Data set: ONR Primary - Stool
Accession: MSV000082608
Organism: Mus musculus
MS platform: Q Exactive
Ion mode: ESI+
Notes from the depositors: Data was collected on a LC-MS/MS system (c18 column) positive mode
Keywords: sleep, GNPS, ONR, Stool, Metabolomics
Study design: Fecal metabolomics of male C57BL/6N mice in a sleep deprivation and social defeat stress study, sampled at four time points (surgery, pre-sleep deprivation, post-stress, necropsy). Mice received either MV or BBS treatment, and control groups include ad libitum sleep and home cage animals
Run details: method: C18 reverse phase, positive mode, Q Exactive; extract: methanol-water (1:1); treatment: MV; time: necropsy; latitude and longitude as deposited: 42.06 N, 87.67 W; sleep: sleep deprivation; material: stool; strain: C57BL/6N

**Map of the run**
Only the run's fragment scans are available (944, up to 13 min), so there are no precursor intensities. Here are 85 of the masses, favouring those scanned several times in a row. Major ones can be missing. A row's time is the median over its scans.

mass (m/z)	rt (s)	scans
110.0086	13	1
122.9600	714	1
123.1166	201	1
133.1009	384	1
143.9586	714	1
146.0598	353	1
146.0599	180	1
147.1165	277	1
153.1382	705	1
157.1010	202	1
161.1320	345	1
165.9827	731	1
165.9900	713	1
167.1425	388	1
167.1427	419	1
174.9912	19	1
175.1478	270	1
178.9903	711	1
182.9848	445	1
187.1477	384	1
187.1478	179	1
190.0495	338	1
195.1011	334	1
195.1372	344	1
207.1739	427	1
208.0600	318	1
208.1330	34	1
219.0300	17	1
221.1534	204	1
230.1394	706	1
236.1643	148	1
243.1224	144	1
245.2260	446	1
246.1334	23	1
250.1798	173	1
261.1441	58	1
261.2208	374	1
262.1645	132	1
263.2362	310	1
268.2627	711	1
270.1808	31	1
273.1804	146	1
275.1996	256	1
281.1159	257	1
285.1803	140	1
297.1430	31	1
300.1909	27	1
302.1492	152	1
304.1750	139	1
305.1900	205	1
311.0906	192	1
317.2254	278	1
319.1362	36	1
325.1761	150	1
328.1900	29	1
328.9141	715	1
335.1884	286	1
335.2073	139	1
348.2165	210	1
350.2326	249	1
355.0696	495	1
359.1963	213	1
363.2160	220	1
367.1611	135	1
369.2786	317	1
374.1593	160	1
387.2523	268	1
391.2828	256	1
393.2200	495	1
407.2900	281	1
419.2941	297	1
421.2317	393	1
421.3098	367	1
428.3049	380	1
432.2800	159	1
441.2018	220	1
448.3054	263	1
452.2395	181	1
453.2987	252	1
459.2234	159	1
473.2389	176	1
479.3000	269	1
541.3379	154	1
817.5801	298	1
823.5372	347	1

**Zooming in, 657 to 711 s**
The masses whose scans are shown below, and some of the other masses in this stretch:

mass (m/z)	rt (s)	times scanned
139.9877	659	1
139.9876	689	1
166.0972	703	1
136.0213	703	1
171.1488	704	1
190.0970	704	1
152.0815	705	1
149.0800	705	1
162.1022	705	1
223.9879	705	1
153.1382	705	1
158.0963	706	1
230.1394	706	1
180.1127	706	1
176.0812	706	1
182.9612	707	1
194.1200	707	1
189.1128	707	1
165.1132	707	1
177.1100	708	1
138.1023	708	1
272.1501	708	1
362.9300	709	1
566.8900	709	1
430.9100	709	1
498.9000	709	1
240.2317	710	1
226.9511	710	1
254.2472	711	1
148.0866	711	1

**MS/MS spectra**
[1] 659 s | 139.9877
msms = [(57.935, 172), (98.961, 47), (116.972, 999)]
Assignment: Likely inorganic or metal-containing ion. Confidence 0.80.

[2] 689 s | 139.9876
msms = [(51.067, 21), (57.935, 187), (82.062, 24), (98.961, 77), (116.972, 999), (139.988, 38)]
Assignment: Likely inorganic or metal-containing ion. Confidence 0.80.

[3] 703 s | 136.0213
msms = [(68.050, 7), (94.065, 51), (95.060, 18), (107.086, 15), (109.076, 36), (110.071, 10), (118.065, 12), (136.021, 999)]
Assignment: Unknown.

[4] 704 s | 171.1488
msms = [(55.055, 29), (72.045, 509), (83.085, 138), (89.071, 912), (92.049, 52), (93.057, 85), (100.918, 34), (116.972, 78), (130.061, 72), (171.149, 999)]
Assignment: Tentatively 3-Cyclohexyl-1,1-dimethylurea, CN(C)C(=O)NC1CCCCC1 (C9H18N2O, [M+H]+). Confidence 0.58.
Assigned peaks: 72.045 C3H6NO+ (C6H13N lost); 83.085 C6H11+ (C3H8N2O lost); 89.071 C3H9N2O+ (C6H10 lost); 92.049 C6H6N+; 171.149 C9H19N2O+ (precursor)
Ranked candidates for C9H18N2O [M+H]+: 0.58 3-Cyclohexyl-1,1-dimethylurea, CN(C)C(=O)NC1CCCCC1; 0.42 something else

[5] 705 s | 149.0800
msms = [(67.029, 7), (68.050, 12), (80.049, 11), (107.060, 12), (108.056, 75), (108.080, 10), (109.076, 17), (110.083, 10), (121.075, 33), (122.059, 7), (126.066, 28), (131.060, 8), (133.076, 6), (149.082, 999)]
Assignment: Small ions: 121.075 C7H9N2+, 107.060 C6H7N2+, 80.049 C5H6N+, 68.050 C4H6N+, 67.029 C3H3N2+.

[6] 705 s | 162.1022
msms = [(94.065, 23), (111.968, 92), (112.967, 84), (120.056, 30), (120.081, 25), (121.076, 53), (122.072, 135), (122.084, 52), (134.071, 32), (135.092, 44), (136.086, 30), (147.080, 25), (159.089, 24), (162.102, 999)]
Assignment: Tentative composition C9H12N3+. Confidence 0.81.
Assigned peaks: 94.065 C6H8N+ (C3H4N2 lost); 120.056 C6H6N3+ (C3H6 lost); 120.081 C8H10N+ (CH2N2 lost); 121.076 C7H9N2+ (C2H3N lost); 122.072 C6H8N3+ (C3H4 lost); 122.084 C7H10N2+•; 134.071 C7H8N3+ (C2H4 lost); 135.092 C8H11N2+ (HCN lost); 136.086 C7H10N3+ (C2H2 lost); 147.080 C8H9N3+•; 162.102 C9H12N3+ (precursor)

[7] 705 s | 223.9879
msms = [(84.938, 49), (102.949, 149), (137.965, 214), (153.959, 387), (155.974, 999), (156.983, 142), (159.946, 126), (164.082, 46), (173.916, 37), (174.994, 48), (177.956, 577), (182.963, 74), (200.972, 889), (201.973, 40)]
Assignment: Likely inorganic or metal-containing ion. Confidence 0.80.

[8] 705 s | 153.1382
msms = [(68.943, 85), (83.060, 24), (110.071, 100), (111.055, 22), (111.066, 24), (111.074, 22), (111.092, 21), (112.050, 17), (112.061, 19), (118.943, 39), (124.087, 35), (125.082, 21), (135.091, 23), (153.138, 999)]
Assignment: Tentative composition C9H17N2+. A better scan would help confirm this.

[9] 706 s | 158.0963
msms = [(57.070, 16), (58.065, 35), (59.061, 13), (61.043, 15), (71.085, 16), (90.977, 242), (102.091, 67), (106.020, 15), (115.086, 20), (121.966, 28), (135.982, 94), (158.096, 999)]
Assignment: Likely inorganic or metal-containing ion. A better scan would help confirm this. Confidence 0.78.

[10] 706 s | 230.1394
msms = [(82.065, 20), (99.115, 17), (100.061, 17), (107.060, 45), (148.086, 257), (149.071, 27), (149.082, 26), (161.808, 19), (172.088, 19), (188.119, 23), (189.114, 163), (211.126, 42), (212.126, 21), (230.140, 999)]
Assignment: Composition C12H16N5+; not identified further. Confidence 0.97. Class: Diazines. A better scan would help confirm this.
Assigned peaks: 82.065 C5H8N+ (C7H8N4 lost); 107.060 C6H7N2+ (C6H9N3 lost); 148.086 C8H10N3+ (C4H6N2 lost); 149.082 C7H9N4+ (C5H7N lost); 172.088 C10H10N3+ (C2H6N2 lost); 188.119 C11H14N3+ (CH2N2 lost); 230.140 C12H16N5+ (precursor)

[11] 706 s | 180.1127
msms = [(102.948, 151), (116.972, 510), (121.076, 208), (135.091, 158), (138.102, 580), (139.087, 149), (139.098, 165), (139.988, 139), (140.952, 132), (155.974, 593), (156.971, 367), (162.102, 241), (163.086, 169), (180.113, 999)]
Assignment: Tentative composition C9H14N3O+.

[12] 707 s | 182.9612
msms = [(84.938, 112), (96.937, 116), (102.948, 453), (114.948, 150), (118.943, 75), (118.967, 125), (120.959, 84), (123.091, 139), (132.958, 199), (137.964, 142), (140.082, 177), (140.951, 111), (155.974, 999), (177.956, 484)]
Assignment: Likely inorganic or metal-containing ion. Confidence 0.80.

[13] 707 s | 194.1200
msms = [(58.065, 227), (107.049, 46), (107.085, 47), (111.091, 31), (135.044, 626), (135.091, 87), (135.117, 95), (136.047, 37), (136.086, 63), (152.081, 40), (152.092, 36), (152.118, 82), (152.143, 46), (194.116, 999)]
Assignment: Tentative composition C11H16NO2+. Confidence 0.80.
Assigned peaks: 58.065 C3H8N+ (C8H8O2 lost); 107.049 C7H7O+ (C4H9NO lost); 107.085 C8H11+ (C3H5NO2 lost); 135.044 C8H7O2+ (C3H9N lost); 135.117 C10H15+ (CHNO2 lost); 194.116 C11H16NO2+ (precursor)

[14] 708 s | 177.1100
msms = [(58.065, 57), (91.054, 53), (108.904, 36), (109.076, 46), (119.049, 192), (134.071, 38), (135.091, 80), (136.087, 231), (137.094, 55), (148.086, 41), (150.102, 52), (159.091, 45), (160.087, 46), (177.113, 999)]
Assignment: Small ions: 109.076 C6H9N2+, 58.065 C3H8N+.

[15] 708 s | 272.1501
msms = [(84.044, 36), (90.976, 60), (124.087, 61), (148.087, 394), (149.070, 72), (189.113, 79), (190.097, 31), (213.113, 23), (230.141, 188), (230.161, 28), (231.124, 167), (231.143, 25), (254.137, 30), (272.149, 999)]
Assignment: Composition C14H18N5O+; not identified further. This ion alone may not settle the call. Confidence 0.95.
Assigned peaks: 84.044 C4H6NO+ (C10H12N4 lost); 124.087 C6H10N3+ (C8H8N2O lost); 148.087 C8H10N3+ (C6H8N2O lost); 149.070 C8H9N2O+ (C6H9N3 lost); 189.113 C10H13N4+ (C4H5NO lost); 190.097 C10H12N3O+ (C4H6N2 lost); 213.113 C12H13N4+ (C2H5NO lost); 231.124 C12H15N4O+ (C2H3N lost); 272.149 C14H18N5O+ (precursor)

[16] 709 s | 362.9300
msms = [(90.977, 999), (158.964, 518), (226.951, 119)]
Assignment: Likely salt cluster ion. Confidence 0.97.

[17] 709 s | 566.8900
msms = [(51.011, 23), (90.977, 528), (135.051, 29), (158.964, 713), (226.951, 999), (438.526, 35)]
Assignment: Likely salt cluster ion. Confidence 0.80.

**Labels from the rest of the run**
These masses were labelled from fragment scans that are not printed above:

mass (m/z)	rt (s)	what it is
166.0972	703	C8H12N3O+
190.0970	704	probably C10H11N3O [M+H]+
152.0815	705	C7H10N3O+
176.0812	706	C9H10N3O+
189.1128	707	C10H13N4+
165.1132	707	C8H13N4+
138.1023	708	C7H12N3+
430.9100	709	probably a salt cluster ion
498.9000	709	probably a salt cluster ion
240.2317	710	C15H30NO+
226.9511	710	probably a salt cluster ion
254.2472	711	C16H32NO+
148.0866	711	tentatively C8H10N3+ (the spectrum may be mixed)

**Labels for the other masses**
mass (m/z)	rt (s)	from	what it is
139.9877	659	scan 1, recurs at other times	probably an inorganic or metal-containing ion (perhaps background, or a peak's tail)
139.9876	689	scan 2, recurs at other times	probably an inorganic or metal-containing ion (perhaps background, or a peak's tail)
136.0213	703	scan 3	unlabelled
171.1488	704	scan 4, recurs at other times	tentatively 3-Cyclohexyl-1,1-dimethylurea, C9H18N2O [M+H]+ (perhaps background, or a peak's tail)
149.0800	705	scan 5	unlabelled
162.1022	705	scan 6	tentatively C9H12N3+
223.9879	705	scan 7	probably an inorganic or metal-containing ion
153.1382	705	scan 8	tentatively C9H17N2+
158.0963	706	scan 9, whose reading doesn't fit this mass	unlabelled
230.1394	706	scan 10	probably C12H16N5+
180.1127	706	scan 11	tentatively C9H14N3O+
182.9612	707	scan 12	probably an inorganic or metal-containing ion
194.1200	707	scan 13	tentatively C11H16NO2+
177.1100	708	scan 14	unlabelled
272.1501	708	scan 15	probably C14H18N5O+
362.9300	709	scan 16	probably a salt cluster ion
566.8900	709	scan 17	probably a salt cluster ion